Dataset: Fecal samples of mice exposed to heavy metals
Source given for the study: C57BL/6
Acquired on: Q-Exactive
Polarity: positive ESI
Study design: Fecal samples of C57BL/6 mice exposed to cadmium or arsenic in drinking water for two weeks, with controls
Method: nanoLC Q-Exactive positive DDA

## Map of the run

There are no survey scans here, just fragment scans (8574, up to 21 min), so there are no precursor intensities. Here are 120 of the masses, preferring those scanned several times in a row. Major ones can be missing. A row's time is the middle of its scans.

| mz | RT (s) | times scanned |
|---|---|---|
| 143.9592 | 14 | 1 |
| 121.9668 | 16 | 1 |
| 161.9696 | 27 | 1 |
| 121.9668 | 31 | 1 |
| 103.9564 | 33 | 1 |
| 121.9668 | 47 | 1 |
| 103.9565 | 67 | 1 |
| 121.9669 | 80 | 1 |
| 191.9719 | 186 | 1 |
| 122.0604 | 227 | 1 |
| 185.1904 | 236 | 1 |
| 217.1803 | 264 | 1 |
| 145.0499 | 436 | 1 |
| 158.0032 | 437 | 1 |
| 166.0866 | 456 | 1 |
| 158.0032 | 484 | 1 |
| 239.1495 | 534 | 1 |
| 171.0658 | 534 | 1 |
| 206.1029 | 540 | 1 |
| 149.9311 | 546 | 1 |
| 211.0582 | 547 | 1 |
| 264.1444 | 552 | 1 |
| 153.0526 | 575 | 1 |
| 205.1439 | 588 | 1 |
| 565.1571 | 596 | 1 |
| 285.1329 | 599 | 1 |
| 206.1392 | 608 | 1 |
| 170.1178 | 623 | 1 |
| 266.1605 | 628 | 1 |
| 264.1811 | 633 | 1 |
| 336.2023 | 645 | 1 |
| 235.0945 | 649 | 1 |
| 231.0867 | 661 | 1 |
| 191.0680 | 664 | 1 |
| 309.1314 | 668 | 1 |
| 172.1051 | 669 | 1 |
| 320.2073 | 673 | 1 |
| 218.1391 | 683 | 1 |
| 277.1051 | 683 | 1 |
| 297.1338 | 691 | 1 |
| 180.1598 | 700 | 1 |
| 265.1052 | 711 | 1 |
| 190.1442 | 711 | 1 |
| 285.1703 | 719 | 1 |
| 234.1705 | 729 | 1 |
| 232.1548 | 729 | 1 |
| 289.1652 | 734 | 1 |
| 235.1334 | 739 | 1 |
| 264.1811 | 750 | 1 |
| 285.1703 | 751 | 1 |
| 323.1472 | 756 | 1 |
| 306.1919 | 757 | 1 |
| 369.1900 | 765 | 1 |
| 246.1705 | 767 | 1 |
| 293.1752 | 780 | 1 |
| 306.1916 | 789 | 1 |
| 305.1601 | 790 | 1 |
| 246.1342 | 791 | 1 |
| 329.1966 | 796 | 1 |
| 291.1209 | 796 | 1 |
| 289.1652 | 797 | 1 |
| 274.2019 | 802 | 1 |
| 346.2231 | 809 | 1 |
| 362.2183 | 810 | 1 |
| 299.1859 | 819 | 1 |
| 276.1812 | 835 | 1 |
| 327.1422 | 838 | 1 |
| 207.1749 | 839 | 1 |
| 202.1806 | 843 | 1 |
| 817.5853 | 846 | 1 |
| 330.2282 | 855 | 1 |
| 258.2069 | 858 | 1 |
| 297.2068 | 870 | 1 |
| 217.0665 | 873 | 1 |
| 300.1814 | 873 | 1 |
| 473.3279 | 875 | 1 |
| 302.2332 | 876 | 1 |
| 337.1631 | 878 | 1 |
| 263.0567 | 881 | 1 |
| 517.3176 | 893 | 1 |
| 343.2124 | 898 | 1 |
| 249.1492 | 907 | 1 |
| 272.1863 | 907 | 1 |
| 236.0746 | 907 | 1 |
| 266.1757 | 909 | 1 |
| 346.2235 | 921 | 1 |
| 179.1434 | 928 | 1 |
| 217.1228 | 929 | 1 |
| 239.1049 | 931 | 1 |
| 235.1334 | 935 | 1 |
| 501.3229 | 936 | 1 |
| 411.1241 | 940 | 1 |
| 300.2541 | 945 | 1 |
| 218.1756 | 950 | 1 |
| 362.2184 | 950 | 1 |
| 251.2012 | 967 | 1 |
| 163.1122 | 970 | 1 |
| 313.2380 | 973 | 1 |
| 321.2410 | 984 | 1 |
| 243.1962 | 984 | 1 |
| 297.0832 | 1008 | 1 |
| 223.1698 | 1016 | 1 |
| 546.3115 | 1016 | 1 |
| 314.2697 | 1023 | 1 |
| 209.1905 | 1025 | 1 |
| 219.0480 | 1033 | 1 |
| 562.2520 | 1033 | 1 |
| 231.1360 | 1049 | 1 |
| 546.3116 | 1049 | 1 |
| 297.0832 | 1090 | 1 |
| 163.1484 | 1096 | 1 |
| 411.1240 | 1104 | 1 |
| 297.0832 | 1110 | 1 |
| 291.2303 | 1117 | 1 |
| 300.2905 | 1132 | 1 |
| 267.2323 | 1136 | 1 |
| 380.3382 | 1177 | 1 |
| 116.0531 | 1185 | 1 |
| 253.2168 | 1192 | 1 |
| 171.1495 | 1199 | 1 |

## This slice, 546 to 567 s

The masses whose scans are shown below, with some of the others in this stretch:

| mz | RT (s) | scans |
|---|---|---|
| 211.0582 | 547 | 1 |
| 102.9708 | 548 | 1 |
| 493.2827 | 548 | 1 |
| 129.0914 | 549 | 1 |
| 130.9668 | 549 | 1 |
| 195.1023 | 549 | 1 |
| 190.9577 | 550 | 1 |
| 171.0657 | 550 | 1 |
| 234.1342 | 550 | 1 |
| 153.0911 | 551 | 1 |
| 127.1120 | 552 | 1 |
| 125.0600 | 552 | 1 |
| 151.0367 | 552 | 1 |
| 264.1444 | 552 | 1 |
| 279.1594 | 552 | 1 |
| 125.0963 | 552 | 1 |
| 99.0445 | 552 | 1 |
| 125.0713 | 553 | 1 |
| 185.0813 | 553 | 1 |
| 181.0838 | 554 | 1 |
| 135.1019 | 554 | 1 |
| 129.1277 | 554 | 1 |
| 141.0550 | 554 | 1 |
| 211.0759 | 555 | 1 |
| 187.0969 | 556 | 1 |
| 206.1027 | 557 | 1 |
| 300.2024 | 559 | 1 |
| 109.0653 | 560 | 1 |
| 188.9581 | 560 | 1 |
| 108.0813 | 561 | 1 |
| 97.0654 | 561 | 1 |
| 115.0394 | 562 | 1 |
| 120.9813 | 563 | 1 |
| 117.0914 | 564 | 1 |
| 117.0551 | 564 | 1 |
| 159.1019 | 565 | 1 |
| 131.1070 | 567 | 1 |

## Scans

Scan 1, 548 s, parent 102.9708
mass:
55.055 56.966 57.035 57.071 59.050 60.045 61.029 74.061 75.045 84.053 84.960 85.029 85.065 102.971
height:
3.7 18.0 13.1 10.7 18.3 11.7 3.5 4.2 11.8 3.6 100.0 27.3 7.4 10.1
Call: Neutral losses: H2O to 84.960, CH2O2 to 56.966. Formula: undetermined. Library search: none.

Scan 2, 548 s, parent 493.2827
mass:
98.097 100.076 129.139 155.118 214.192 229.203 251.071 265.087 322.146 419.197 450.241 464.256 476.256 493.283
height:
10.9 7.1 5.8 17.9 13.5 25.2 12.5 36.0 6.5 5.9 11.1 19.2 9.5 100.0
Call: [M+H]+ of C28H36N4O4; a weak lead is O=C1C2c3cc(ccc3OC2c2ccc(O)cc2)C2CC(O)=NCCCN1CCCCNCCCN2 or something close to it.
Peaks:
493.283 precursor
476.256 C28H34N3O4+ loss of NH3
464.256 C27H34N3O4+ loss of CH3N
450.241 C26H32N3O4+ loss of C2H5N
419.197 C25H27N2O4+ loss of C3H10N2
322.146 C20H20NO3+
265.087 C17H13O3+
229.203 C11H25N4O+
214.192 C11H24N3O+
155.118 C8H15N2O+
129.139 C7H17N2+
100.076 C5H10NO+
98.097 C6H12N+
Structure candidates for C28H36N4O4 [M+H]+, most likely first:
O=C1C2c3cc(ccc3OC2c2ccc(O)cc2)C2CC(O)=NCCCN1CCCCNCCCN2, p=35%
O=C1CC2NCCCNCCCCN(CCCN1)C(=O)C=Cc1ccc(O)c(c1)Oc1ccc2cc1, p=12%
O=C1CC2NCCCNCCCCN(CCCN1)C(=O)C1c3c(cccc32)OC1c1ccc(O)cc1, p=11%
O=C1CC2NCCCCNCCCN(CCCN1)C(=O)C1c3cc2ccc3OC1c1ccc(O)cc1, p=6%
none of these, p=36%

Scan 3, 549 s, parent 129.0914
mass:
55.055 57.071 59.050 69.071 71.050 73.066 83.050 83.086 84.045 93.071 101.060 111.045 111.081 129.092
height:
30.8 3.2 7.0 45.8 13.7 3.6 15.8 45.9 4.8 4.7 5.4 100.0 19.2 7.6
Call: C7H13O2+; most likely C7H12O2 as [M+H]+. No structure assigned.
Peaks:
129.092 precursor
111.081 C7H11O+ loss of H2O
101.060 C5H9O2+ loss of C2H4
93.071 C7H9+ loss of 2 H2O
83.086 C6H11+ loss of CH2O2
83.050 C5H7O+ loss of C2H6O
71.050 C4H7O+ loss of C3H6O
69.071 C5H9+ loss of C2H4O2
59.050 C3H7O+ loss of C4H6O
55.055 C4H7+ loss of C3H6O2

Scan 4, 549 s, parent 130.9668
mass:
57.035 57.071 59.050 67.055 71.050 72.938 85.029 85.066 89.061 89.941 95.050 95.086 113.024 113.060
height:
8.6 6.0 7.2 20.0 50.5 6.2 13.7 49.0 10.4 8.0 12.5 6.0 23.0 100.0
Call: Formula: undetermined. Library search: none.

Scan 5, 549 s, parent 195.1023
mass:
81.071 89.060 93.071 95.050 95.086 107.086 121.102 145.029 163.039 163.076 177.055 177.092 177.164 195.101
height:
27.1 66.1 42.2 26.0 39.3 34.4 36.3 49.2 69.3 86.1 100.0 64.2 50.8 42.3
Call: The ion is C11H15O3+.
Peaks:
195.101 precursor
177.092 C11H13O2+ loss of H2O
163.076 C10H11O2+ loss of CH4O
121.102 C9H13+ loss of C2H2O3
107.086 C8H11+ loss of C3H4O3
95.086 C7H11+
95.050 C6H7O+
93.071 C7H9+
81.071 C6H9+

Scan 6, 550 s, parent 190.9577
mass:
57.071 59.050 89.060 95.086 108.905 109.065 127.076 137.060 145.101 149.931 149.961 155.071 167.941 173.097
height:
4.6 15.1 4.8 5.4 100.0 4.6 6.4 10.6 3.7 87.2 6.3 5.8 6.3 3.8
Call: Formula: undetermined. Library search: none.

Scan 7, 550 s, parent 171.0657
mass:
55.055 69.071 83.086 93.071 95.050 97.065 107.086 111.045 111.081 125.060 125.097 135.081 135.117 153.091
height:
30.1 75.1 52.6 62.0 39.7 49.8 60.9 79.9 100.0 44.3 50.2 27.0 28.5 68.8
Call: C8H11O4+; most likely C8H10O4 as [M+H]+. No structure assigned.
Peaks:
125.060 C7H9O2+ loss of CH2O2
111.045 C6H7O2+ loss of C2H4O2
97.065 C6H9O+ loss of C2H2O3
95.050 C6H7O+ loss of C2H4O3
93.071 C7H9+ loss of CH2O4
83.086 C6H11+ loss of C2O4
69.071 C5H9+
55.055 C4H7+

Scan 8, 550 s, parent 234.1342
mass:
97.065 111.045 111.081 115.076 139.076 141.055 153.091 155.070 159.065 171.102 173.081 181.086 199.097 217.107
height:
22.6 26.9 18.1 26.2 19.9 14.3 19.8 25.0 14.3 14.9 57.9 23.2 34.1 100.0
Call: C10H20NO5+; most likely C10H16O5 as [M+NH4]+. No structure assigned.
Peaks:
217.107 C10H17O5+ loss of NH3
199.097 C10H15O4+ loss of H2O + NH3
181.086 C10H13O3+ loss of 2 H2O + NH3
173.081 C8H13O4+ loss of C2H7NO
171.102 C9H15O3+ loss of CH5NO2
159.065 C7H11O4+ loss of C3H9NO
155.070 C8H11O3+
153.091 C9H13O2+
141.055 C7H9O3+
139.076 C8H11O2+
115.076 C6H11O2+
111.081 C7H11O+
111.045 C6H7O2+
97.065 C6H9O+

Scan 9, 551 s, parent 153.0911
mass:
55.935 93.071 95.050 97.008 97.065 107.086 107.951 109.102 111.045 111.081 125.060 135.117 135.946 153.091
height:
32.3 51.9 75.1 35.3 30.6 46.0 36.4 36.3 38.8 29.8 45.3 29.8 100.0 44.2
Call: The ion is C9H13O2+.
Peaks:
153.091 precursor
125.060 C7H9O2+ loss of C2H4
111.081 C7H11O+ loss of C2H2O
111.045 C6H7O2+ loss of C3H6
109.102 C8H13+ loss of CO2
107.086 C8H11+ loss of CH2O2
97.065 C6H9O+ loss of C3H4O
95.050 C6H7O+ loss of C3H6O
93.071 C7H9+ loss of C2H4O2

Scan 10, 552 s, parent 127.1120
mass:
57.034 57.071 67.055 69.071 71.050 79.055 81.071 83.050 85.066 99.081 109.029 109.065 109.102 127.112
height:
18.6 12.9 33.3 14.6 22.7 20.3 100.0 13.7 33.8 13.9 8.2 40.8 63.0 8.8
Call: C8H15O+; most likely C8H14O as [M+H]+. No structure assigned.
Peaks:
127.112 precursor
109.102 C8H13+ loss of H2O
99.081 C6H11O+ loss of C2H4
85.066 C5H9O+ loss of C3H6
83.050 C5H7O+ loss of C3H8
81.071 C6H9+ loss of C2H6O
79.055 C6H7+
71.050 C4H7O+ loss of C4H8
69.071 C5H9+ loss of C3H6O
67.055 C5H7+ loss of C3H8O
57.071 C4H9+ loss of C4H6O
57.034 C3H5O+ loss of C5H10

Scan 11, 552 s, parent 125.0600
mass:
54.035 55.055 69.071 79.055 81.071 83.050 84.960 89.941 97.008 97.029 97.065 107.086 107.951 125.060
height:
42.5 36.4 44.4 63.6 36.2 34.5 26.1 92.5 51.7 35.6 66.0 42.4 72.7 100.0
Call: The ion is C7H9O2+. Possibly formed in the source.

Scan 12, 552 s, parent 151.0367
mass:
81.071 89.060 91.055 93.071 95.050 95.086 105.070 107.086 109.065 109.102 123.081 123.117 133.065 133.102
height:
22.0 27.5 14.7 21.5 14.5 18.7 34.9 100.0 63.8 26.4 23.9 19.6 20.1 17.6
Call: Ion formula probably C8H7O3+. Some main peaks are unassigned, so the spectrum may be mixed.

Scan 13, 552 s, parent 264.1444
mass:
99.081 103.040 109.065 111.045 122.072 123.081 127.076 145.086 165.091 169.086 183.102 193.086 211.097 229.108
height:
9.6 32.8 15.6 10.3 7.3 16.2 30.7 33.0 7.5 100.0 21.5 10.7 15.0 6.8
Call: C11H22NO6+; most likely C11H18O6 as [M+NH4]+. No structure assigned.
Peaks:
229.108 C11H17O5+ loss of H2O + NH3
211.097 C11H15O4+ loss of 2 H2O + NH3
193.086 C11H13O3+
183.102 C10H15O3+
169.086 C9H13O3+
165.091 C10H13O2+
145.086 C7H13O3+
127.076 C7H11O2+
123.081 C8H11O+
111.045 C6H7O2+
109.065 C7H9O+
103.040 C4H7O3+
99.081 C6H11O+

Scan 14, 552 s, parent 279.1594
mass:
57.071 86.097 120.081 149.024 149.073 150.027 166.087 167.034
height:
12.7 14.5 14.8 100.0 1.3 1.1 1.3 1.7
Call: Low-mass fragments fit 120.081 C8H10N+, 86.097 C5H12N+, 57.071 C4H9+. Formula: undetermined. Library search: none.

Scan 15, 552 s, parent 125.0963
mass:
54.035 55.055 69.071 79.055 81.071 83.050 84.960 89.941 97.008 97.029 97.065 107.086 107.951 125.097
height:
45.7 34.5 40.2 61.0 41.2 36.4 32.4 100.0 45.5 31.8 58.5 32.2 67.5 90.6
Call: Ion formula probably C8H13O+.

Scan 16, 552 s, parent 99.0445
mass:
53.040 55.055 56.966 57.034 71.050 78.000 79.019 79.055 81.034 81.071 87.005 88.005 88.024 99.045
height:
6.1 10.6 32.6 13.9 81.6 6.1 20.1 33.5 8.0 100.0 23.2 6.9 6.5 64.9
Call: Ion formula probably C5H7O2+.

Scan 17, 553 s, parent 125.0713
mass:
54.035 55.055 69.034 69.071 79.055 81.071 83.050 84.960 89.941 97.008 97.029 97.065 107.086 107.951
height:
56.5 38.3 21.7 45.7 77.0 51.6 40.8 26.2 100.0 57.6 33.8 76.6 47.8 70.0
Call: Ion formula probably C6H9N2O+. This spectrum alone may not be enough to confirm it.

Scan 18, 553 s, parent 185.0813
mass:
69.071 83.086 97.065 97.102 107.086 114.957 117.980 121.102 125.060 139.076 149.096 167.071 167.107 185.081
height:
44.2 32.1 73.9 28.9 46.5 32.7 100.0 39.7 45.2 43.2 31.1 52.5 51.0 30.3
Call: The ion is C9H13O4+.
Peaks:
185.081 precursor
167.071 C9H11O3+ loss of H2O
139.076 C8H11O2+ loss of CH2O2
125.060 C7H9O2+ loss of C2H4O2
107.086 C8H11+ loss of CH2O4
97.102 C7H13+ loss of C2O4
97.065 C6H9O+ loss of C3H4O3
83.086 C6H11+
69.071 C5H9+
Structure candidates for C9H12O4 [M+H]+, most likely first:
Asperochrin C, CC(=O)CC1=CC(O)C(C)OC1=O, p=15%
Aspiketolactonol, CC(=O)CC1=CC(C(C)O)OC1=O, p=9%
none of these, p=76%

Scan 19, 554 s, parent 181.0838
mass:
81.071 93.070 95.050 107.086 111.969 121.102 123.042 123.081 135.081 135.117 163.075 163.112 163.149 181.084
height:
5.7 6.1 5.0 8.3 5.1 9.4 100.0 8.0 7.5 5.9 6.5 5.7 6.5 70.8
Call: Ion formula probably C8H14NaO3+.
Peaks:
181.084 precursor
123.081 C8H11O+
123.042 C5H8NaO2+ loss of C3H6O
107.086 C8H11+
95.050 C6H7O+
93.070 C7H9+
81.071 C6H9+
Structure candidates for C8H14O3 [M+Na]+, most likely first:
1-hydroxypropyl 2-methylbut-2-enoate, CC=C(C)C(=O)OC(O)CC, p=27%
1-hydroxypropyl 3-methylbut-2-enoate, CCC(O)OC(=O)C=C(C)C, p=12%
none of these, p=61%

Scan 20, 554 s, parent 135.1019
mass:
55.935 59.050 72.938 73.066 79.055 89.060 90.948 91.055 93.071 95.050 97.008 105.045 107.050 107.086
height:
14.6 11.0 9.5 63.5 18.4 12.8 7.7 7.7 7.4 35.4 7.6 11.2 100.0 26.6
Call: C6H15O3+; most likely C6H14O3 as [M+H]+. No structure assigned. Some main peaks are unassigned, so the spectrum may be mixed.

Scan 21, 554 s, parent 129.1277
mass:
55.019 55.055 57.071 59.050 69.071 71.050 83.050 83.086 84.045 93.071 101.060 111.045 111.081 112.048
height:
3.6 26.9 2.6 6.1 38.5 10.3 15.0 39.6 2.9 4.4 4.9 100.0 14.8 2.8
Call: C8H17O+; most likely C8H16O as [M+H]+. No structure assigned. Some main peaks are unassigned, so the spectrum may be mixed.

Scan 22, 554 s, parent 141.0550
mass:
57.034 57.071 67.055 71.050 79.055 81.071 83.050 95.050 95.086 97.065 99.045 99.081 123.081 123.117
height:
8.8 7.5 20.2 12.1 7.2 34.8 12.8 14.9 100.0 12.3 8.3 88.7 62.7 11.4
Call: The ion is C7H9O3+. Some main peaks are unassigned, so the spectrum may be mixed.

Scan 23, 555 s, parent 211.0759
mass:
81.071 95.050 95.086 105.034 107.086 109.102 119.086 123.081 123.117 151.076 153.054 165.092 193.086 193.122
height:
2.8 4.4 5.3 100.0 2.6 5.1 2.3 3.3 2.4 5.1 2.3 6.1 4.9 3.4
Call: The ion is C14H11O2+.
Peaks:
105.034 C7H5O+
95.050 C6H7O+
Structure candidates for C14H10O2 [M+H]+, most likely first:
Benzil, O=C(C(=O)c1ccccc1)c1ccccc1, p=26%
none of these, p=74%

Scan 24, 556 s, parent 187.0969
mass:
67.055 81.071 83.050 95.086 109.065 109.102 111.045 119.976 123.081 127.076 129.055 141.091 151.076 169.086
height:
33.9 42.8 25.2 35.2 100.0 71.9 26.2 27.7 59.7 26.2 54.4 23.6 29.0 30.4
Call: The ion is C9H15O4+.
Peaks:
169.086 C9H13O3+ loss of H2O
151.076 C9H11O2+ loss of 2 H2O
141.091 C8H13O2+ loss of CH2O2
129.055 C6H9O3+ loss of C3H6O
127.076 C7H11O2+ loss of C2H4O2
123.081 C8H11O+ loss of CH2O2 + H2O
111.045 C6H7O2+ loss of C3H8O2
109.102 C8H13+ loss of CH2O4
109.065 C7H9O+ loss of C2H6O3
95.086 C7H11+ loss of C2H4O4
83.050 C5H7O+
81.071 C6H9+
67.055 C5H7+

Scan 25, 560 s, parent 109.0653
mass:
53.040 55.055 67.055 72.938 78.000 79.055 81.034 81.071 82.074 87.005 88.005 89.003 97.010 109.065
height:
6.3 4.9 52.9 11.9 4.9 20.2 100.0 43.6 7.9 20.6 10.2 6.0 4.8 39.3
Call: C7H9O+; most likely C7H8O as [M+H]+. No structure assigned.
Peaks:
109.065 precursor
81.071 C6H9+ loss of CO
81.034 C5H5O+ loss of C2H4
79.055 C6H7+ loss of CH2O
67.055 C5H7+ loss of C2H2O
55.055 C4H7+ loss of C3H2O
53.040 C4H5+ loss of C3H4O
Structure candidates for C7H8O [M+H]+, most likely first:
2-Allylfuran, C=CCc1ccco1, p=6%
3-prop-2-enylfuran, C=CCc1ccoc1, p=4%
none of these, p=90%

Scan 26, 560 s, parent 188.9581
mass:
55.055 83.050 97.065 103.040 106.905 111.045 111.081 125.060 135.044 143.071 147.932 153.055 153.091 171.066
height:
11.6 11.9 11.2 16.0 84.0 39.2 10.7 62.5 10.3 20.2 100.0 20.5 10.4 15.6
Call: Formula: undetermined. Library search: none.

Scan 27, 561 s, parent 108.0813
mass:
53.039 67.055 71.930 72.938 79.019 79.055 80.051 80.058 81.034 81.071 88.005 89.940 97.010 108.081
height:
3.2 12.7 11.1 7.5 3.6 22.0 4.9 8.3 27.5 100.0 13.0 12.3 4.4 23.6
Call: Ion formula probably C7H10N+. This spectrum alone may not be enough to confirm it.
Peaks:
108.081 precursor
81.071 C6H9+ loss of HCN
80.051 C5H6N+ loss of C2H4
79.055 C6H7+ loss of CH3N
67.055 C5H7+ loss of C2H3N

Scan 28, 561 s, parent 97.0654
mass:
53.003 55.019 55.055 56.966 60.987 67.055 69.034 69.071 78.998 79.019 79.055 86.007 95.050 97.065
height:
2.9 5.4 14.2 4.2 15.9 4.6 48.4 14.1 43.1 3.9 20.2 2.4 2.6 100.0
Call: The ion is C6H9O+. Possibly formed in the source.
Peaks:
97.065 precursor
79.055 C6H7+ loss of H2O
69.071 C5H9+ loss of CO
69.034 C4H5O+ loss of C2H4
67.055 C5H7+ loss of CH2O
55.055 C4H7+ loss of C2H2O
55.019 C3H3O+ loss of C3H6
53.003 C3HO+ loss of C3H8

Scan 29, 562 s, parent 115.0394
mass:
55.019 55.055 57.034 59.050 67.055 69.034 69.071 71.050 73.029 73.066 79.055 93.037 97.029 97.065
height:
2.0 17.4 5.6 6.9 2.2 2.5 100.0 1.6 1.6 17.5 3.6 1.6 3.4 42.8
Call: The ion is C5H7O3+. Possibly formed in the source. Some main peaks are unassigned, so the spectrum may be mixed.

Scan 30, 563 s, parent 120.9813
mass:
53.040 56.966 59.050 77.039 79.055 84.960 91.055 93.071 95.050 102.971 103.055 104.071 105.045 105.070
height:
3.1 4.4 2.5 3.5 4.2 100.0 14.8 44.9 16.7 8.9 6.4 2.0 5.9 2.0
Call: Likely inorganic or metal-containing ion.

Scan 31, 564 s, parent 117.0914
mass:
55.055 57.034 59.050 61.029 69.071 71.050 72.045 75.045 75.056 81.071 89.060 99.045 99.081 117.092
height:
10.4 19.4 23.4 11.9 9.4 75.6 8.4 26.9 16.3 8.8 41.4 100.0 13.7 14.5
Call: Ion formula probably C6H13O2+. This ion alone may not settle the call.
Peaks:
117.092 precursor
99.081 C6H11O+ loss of H2O
89.060 C4H9O2+ loss of C2H4
81.071 C6H9+ loss of 2 H2O
75.045 C3H7O2+ loss of C3H6
71.050 C4H7O+ loss of C2H6O
69.071 C5H9+ loss of CH4O2
61.029 C2H5O2+ loss of C4H8
59.050 C3H7O+ loss of C3H6O
57.034 C3H5O+ loss of C3H8O
55.055 C4H7+ loss of C2H6O2

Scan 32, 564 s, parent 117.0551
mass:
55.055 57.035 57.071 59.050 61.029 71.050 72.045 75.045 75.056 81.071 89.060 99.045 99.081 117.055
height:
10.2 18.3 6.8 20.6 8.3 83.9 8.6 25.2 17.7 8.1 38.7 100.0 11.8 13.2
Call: C5H9O3+; most likely C5H8O3 as [M+H]+. No structure assigned.
Peaks:
117.055 precursor
99.045 C5H7O2+ loss of H2O
89.060 C4H9O2+ loss of CO
75.045 C3H7O2+ loss of C2H2O
71.050 C4H7O+ loss of CH2O2
61.029 C2H5O2+ loss of C3H4O
59.050 C3H7O+ loss of C2H2O2
57.035 C3H5O+ loss of C2H4O2
55.055 C4H7+ loss of CH2O3
Structure candidates for C5H8O3 [M+H]+, most likely first:
Levulinic acid, CC(=O)CCC(=O)O, p=12%
5-hydroxypentane-2,3-dione, CC(=O)C(=O)CCO, p=3%
none of these, p=85%

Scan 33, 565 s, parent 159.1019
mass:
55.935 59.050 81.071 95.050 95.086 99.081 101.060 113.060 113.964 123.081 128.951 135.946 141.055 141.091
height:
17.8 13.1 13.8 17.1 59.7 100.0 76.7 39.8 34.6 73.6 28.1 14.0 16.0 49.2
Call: C8H15O3+; most likely C8H14O3 as [M+H]+. No structure assigned.
Peaks:
141.091 C8H13O2+ loss of H2O
123.081 C8H11O+ loss of 2 H2O
113.060 C6H9O2+ loss of C2H6O
101.060 C5H9O2+ loss of C3H6O
99.081 C6H11O+ loss of C2H4O2
95.086 C7H11+ loss of CH2O2 + H2O
95.050 C6H7O+
81.071 C6H9+ loss of C2H6O3
59.050 C3H7O+

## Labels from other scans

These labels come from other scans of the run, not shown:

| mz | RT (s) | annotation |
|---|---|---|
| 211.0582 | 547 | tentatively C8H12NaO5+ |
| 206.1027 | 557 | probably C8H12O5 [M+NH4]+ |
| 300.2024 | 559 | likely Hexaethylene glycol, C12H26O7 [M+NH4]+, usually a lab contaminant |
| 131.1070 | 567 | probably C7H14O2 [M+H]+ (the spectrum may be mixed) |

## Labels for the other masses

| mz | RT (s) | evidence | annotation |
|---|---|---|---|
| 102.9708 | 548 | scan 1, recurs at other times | unknown (perhaps background, or a peak's tail) |
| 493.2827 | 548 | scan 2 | tentatively O=C1C2c3cc(ccc3OC2c2ccc(O)cc2)C2CC(O)=NCCCN1CCCCNCCCN2 or an isomer, C28H36N4O4 [M+H]+ |
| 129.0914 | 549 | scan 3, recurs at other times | probably C7H12O2 [M+H]+ (perhaps background, or a peak's tail) |
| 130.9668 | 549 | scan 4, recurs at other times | unknown (perhaps background, or a peak's tail) |
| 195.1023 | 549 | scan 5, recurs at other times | C11H15O3+ (perhaps background, or a peak's tail) |
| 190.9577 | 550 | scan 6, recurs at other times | unknown (perhaps background, or a peak's tail) |
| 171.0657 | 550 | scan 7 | probably C8H10O4 [M+H]+ |
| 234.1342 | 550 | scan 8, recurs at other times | probably C10H16O5 [M+NH4]+ (perhaps background, or a peak's tail) |
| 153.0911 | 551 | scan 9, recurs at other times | C9H13O2+ (perhaps background, or a peak's tail) |
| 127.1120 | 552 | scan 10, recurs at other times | probably C8H14O [M+H]+ (perhaps background, or a peak's tail) |
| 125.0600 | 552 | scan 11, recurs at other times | probably C7H9O2+ (perhaps background, or a peak's tail) |
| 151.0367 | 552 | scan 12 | tentatively C8H7O3+ (the spectrum may be mixed) |
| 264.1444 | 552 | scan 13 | probably C11H18O6 [M+NH4]+ |
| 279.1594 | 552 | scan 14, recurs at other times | unknown (perhaps background, or a peak's tail) |
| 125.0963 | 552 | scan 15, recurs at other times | tentatively C8H13O+ (perhaps background, or a peak's tail) |
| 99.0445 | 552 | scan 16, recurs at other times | tentatively C5H7O2+ (perhaps background, or a peak's tail) |
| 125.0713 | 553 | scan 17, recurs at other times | tentatively C6H9N2O+ (perhaps background, or a peak's tail) |
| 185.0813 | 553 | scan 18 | C9H13O4+ |
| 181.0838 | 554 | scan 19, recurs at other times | tentatively C8H14NaO3+ (perhaps background, or a peak's tail) |
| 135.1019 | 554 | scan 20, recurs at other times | probably C6H14O3 [M+H]+ (the spectrum may be mixed) (perhaps background, or a peak's tail) |
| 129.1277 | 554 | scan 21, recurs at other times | probably C8H16O [M+H]+ (the spectrum may be mixed) (perhaps background, or a peak's tail) |
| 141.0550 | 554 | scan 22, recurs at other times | probably C7H9O3+ (the spectrum may be mixed) (perhaps background, or a peak's tail) |
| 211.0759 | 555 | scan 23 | C14H11O2+ |
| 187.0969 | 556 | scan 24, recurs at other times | C9H15O4+ (perhaps background, or a peak's tail) |
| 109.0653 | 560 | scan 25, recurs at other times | probably C7H8O [M+H]+ (perhaps background, or a peak's tail) |
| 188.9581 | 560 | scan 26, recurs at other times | unknown (perhaps background, or a peak's tail) |
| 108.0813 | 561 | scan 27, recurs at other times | tentatively C7H10N+ (perhaps background, or a peak's tail) |
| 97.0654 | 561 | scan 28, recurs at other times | C6H9O+ (perhaps background, or a peak's tail) |
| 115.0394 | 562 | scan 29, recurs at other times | probably C5H7O3+ (the spectrum may be mixed) (perhaps background, or a peak's tail) |
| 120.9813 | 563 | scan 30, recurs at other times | probably an inorganic or metal-containing ion (perhaps background, or a peak's tail) |
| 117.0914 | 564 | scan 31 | tentatively C6H13O2+ |
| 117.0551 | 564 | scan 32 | probably C5H8O3 [M+H]+ |
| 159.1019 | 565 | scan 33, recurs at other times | probably C8H14O3 [M+H]+ (perhaps background, or a peak's tail) |